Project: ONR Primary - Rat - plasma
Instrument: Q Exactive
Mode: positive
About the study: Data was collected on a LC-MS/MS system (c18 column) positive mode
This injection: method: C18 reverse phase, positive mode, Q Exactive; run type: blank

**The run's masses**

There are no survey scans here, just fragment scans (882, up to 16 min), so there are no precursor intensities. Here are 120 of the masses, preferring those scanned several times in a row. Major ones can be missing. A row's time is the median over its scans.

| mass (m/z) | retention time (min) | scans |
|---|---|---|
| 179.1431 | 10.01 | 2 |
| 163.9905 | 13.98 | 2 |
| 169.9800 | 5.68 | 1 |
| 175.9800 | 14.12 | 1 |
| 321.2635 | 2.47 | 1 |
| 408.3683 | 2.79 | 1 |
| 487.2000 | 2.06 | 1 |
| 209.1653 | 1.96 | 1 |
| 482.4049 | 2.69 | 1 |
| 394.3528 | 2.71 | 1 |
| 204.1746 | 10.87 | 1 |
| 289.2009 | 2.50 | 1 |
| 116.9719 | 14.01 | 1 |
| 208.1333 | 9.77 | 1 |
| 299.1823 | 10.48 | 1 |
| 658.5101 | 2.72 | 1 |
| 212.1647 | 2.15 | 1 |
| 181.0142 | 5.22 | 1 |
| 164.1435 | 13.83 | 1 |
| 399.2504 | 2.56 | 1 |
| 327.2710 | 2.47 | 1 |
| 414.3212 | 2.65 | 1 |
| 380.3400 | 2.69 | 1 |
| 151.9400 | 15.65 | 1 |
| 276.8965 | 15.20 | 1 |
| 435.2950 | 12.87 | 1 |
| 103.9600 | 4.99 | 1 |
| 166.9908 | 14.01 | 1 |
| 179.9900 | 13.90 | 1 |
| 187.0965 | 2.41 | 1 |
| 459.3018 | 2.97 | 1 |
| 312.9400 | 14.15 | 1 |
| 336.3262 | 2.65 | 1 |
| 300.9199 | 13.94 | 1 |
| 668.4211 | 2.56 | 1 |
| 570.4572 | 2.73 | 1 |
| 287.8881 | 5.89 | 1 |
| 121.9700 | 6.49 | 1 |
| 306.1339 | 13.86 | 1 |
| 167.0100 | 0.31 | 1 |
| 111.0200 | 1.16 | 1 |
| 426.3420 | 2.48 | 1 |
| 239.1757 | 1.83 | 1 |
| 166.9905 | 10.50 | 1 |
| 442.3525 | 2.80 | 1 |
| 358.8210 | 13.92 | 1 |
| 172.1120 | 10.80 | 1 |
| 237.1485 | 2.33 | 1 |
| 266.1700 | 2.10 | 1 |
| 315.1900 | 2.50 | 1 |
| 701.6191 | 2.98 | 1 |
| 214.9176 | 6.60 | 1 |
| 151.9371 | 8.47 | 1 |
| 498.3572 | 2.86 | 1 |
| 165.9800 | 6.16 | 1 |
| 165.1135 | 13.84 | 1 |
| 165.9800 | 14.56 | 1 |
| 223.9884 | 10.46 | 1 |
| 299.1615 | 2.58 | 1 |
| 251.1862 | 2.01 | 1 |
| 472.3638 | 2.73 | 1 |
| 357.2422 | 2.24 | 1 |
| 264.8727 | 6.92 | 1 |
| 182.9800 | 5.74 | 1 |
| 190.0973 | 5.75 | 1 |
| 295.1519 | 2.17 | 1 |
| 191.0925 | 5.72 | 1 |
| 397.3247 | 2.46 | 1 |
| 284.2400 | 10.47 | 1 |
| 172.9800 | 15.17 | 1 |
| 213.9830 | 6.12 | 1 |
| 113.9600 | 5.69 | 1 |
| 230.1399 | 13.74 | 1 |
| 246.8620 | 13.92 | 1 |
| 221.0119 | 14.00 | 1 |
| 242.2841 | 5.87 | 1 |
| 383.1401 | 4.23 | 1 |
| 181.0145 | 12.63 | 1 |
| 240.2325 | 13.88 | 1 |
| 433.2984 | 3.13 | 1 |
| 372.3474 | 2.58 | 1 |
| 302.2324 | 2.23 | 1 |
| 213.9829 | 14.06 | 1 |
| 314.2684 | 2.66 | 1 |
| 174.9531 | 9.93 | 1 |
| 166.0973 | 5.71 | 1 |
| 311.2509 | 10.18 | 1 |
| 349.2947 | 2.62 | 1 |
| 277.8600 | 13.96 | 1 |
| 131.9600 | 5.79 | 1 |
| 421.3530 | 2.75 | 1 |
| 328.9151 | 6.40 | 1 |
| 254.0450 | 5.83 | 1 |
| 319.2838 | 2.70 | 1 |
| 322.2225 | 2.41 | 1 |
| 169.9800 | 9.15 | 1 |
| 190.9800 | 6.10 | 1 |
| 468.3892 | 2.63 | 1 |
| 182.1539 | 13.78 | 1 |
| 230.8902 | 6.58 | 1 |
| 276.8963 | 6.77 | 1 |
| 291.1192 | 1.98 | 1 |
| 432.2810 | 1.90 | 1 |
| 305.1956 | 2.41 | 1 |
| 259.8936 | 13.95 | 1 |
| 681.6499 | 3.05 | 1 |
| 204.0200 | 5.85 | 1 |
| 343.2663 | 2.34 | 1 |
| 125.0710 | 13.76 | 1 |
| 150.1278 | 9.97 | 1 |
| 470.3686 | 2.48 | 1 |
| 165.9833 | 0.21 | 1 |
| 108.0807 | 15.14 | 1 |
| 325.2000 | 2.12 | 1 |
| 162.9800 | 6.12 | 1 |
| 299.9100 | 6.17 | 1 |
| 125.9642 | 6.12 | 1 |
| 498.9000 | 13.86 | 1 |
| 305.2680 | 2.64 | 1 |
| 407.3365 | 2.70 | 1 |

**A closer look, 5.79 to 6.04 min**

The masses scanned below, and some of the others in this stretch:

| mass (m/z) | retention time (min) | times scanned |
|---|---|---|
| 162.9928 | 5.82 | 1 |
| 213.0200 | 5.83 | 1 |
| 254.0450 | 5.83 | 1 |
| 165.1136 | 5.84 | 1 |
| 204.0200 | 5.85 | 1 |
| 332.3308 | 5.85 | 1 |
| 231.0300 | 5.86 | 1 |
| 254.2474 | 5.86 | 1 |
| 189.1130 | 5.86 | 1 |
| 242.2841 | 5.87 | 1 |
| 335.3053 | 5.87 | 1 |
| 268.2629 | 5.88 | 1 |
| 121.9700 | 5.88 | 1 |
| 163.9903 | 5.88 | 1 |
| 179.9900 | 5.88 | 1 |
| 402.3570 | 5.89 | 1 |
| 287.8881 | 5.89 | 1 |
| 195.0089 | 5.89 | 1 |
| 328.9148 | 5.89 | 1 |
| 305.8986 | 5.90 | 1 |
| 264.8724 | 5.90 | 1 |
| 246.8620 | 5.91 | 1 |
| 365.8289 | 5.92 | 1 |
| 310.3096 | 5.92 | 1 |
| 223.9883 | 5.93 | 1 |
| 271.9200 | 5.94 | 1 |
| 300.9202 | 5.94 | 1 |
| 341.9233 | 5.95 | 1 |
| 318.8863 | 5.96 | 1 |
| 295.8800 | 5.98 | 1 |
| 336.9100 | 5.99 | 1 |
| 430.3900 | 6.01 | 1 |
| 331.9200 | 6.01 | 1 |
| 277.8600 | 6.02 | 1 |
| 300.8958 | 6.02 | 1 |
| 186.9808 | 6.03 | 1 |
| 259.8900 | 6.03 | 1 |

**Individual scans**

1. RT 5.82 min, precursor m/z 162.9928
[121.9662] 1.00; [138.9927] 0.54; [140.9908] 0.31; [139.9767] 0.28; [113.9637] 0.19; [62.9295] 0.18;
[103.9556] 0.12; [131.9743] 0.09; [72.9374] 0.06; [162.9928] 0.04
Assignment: Reads as inorganic or metal-containing ion.

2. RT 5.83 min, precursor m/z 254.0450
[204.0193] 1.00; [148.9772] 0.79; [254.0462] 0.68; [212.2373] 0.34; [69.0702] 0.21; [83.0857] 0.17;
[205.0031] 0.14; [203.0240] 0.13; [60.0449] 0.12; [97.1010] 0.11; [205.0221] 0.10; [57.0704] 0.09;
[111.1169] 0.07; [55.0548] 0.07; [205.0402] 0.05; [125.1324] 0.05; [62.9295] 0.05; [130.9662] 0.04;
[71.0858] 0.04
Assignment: Low-mass fragments fit 60.0449 C2H6NO+, 57.0704 C4H9+, 55.0548 C4H7+.

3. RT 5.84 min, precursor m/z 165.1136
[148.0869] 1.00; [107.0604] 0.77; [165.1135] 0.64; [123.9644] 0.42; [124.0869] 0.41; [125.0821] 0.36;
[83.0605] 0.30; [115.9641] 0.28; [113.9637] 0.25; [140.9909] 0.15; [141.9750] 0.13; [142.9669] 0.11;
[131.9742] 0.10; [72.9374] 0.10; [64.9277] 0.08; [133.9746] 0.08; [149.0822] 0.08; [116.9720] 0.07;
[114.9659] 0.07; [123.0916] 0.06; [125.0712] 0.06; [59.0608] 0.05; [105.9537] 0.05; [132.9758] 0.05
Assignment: The ion is C8H13N4+. Another ion of the same compound would help confirm this.
Assigned peaks: 59.0608 C2H7N2+; 83.0605 C4H7N2+; 107.0604 C6H7N2+; 123.0916 C7H11N2+; 124.0869 C6H10N3+; 125.0821 C5H9N4+; 148.0869 C8H10N3+; 149.0822 C7H9N4+; 165.1135 C8H13N4+ (precursor)

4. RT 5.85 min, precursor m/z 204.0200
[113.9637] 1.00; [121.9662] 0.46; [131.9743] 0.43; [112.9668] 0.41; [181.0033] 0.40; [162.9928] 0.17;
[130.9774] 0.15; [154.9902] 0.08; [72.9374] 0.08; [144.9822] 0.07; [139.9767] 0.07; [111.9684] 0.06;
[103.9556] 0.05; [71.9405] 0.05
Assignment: Reads as inorganic or metal-containing ion.

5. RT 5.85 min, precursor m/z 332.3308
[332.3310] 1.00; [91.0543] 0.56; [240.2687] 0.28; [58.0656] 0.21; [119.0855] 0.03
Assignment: [M]+ of C23H42N: Benzyl-dimethyl-tetradecylammonium, CCCCCCCCCCCCCC[N+](C)(C)Cc1ccccc1, or an isomer much like it.
Assigned peaks: 58.0656 C3H8N+; 91.0543 C7H7+; 119.0855 C9H11+; 240.2687 C16H34N+; 332.3310 C23H42N+ (precursor)

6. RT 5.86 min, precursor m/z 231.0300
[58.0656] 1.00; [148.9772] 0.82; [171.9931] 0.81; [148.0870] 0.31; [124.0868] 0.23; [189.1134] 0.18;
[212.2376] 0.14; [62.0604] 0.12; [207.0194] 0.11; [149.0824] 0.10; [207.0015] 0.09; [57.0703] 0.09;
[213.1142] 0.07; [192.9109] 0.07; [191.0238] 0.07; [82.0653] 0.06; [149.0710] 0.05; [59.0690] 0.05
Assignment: Likely iron adduct ion: FeC6H13N3O3+.

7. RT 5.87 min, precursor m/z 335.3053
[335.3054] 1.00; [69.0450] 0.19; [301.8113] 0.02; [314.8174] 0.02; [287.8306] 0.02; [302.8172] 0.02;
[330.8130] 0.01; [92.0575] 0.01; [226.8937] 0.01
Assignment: Tentative composition C21H39N2O+.
Assigned peaks: 69.0450 C3H5N2+; 335.3054 C21H39N2O+ (precursor)

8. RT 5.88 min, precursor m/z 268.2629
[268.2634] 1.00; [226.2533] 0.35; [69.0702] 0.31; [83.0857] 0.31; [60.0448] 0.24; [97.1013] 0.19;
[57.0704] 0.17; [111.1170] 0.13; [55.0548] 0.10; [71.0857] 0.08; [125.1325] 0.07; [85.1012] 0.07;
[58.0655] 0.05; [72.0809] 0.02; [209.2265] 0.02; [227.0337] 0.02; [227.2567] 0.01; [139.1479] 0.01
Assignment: Tentative composition C17H34NO+.
Assigned peaks: 55.0548 C4H7+; 57.0704 C4H9+; 58.0655 C3H8N+; 60.0448 C2H6NO+; 69.0702 C5H9+; 71.0857 C5H11+; 72.0809 C4H10N+; 83.0857 C6H11+; 85.1012 C6H13+; 97.1013 C7H13+; 111.1170 C8H15+; 125.1325 C9H17+; 139.1479 C10H19+; 209.2265 C15H29+; 226.2533 C15H32N+; 268.2634 C17H34NO+ (precursor)

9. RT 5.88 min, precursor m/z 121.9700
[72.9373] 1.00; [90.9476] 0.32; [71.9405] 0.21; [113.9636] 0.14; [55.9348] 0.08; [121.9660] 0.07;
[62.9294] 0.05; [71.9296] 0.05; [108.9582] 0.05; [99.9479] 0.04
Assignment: Reads as inorganic or metal-containing ion.

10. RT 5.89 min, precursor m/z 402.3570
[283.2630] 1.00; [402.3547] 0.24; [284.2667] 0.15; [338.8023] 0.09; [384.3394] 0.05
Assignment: [M]+ of C23H48NO4; a weak lead is 2-hexadecanoyloxyethyl-bis(2-hydroxyethyl)-methylazanium, CCCCCCCCCCCCCCCC(=O)OCC[N+](C)(CCO)CCO or something close to it.
Assigned peaks: 283.2630 C18H35O2+; 402.3547 C23H48NO4+ (precursor)

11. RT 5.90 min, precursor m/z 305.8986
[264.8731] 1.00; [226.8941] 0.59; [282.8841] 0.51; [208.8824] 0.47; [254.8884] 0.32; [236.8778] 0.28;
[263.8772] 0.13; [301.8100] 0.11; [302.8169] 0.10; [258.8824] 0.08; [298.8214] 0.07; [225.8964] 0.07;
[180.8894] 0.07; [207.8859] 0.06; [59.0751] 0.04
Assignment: Reads as inorganic or metal-containing ion.

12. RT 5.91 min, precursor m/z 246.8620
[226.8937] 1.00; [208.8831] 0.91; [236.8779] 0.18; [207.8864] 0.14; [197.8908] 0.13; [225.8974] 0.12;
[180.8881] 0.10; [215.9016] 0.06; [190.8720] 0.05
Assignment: Reads as inorganic or metal-containing ion.

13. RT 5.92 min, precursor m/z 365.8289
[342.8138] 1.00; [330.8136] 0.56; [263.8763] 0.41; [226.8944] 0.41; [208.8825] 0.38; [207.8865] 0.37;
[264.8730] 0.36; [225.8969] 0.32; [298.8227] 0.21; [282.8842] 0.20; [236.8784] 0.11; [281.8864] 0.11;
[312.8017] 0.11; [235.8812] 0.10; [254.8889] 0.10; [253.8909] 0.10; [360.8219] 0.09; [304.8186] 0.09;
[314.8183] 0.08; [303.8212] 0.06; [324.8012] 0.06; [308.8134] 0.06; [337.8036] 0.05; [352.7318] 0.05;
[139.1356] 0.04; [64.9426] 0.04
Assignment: Reads as inorganic or metal-containing ion.

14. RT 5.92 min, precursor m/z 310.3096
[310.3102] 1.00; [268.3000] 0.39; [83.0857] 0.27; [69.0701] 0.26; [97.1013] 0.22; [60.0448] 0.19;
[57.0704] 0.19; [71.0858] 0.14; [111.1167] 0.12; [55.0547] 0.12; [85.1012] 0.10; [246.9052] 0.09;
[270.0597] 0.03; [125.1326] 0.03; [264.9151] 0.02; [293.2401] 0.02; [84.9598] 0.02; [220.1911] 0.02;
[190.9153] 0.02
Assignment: The ion is C20H40NO+.
Assigned peaks: 55.0547 C4H7+; 57.0704 C4H9+; 60.0448 C2H6NO+; 69.0701 C5H9+; 71.0858 C5H11+; 83.0857 C6H11+; 85.1012 C6H13+; 97.1013 C7H13+; 111.1167 C8H15+; 125.1326 C9H17+; 268.3000 C18H38N+; 310.3102 C20H40NO+ (precursor)

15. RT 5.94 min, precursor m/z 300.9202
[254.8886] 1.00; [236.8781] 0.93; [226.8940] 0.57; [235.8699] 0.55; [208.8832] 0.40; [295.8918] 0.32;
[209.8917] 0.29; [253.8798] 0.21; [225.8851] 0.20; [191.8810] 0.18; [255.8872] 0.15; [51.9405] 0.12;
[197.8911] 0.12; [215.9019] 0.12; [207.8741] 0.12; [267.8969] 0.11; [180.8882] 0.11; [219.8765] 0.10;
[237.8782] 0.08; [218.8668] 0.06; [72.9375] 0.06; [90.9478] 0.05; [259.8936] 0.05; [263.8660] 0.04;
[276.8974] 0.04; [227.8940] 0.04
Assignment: Reads as inorganic or metal-containing ion.

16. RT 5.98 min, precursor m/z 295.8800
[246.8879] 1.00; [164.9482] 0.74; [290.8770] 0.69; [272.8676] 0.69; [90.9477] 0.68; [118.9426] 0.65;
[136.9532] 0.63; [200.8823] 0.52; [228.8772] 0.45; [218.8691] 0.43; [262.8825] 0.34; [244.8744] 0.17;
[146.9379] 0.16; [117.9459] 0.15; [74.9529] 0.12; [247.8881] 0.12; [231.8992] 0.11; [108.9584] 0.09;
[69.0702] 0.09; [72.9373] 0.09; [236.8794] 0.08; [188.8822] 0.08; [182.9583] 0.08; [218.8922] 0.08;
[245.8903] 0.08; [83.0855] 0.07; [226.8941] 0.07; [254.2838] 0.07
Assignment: Reads as inorganic or metal-containing ion.

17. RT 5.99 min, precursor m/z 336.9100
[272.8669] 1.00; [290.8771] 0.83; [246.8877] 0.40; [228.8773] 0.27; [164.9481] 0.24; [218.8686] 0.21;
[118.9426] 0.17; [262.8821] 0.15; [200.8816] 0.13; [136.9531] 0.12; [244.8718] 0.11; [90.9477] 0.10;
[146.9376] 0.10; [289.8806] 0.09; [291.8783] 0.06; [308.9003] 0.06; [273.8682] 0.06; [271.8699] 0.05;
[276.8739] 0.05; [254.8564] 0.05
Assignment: Reads as inorganic or metal-containing ion.

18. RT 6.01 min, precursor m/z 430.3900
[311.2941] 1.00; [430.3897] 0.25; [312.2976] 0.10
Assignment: The ion is C25H52NO4+.
Structure candidates for C25H52NO4 [M]+, most likely first: bis(2-hydroxyethyl)-methyl-(2-octadecanoyloxyethyl)azanium, CCCCCCCCCCCCCCCCCC(=O)OCC[N+](C)(CCO)CCO (36%); something else (64%)
Assigned peaks: 311.2941 C20H39O2+; 430.3897 C25H52NO4+ (precursor)

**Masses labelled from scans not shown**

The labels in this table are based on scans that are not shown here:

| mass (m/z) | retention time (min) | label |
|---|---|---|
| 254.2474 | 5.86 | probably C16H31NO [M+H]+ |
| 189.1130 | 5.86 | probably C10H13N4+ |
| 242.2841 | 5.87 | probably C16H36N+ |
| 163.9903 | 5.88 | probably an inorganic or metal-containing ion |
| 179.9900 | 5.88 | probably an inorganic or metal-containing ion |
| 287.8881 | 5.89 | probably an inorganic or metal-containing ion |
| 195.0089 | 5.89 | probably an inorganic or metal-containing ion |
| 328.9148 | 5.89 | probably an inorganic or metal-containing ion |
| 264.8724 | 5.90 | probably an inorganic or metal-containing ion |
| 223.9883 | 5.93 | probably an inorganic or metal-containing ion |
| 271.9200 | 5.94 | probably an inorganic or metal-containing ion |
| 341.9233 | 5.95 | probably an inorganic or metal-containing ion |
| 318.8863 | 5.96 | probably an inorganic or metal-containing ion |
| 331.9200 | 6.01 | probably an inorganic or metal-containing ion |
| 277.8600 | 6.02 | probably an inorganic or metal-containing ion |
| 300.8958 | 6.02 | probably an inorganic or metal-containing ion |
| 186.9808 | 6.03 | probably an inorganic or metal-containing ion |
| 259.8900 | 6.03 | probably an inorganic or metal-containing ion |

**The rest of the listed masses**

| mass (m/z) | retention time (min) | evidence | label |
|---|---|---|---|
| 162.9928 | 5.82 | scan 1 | probably an inorganic or metal-containing ion |
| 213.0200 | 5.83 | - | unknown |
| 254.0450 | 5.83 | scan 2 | unknown |
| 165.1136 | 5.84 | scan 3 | probably C8H13N4+ |
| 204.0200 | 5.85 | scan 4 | probably an inorganic or metal-containing ion |
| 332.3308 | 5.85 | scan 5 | Benzyl-dimethyl-tetradecylammonium or an isomer, C23H42N [M]+, usually a lab contaminant |
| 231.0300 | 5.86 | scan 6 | probably an iron adduct ion |
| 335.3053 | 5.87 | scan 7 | tentatively C21H39N2O+ |
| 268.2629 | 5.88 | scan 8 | tentatively C17H34NO+ |
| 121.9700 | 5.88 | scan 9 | probably an inorganic or metal-containing ion |
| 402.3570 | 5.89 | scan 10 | tentatively 2-hexadecanoyloxyethyl-bis(2-hydroxyethyl)-methylazanium or an isomer, C23H48NO4 [M]+, usually a lab contaminant |
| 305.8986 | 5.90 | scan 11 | probably an inorganic or metal-containing ion |
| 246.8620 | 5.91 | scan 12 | probably an inorganic or metal-containing ion |
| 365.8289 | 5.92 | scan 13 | probably an inorganic or metal-containing ion |
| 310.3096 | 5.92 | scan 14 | C20H40NO+ |
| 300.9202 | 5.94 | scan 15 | probably an inorganic or metal-containing ion |
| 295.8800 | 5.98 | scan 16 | probably an inorganic or metal-containing ion |
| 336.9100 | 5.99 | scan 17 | probably an inorganic or metal-containing ion |
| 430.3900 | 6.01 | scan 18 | C25H52NO4+ |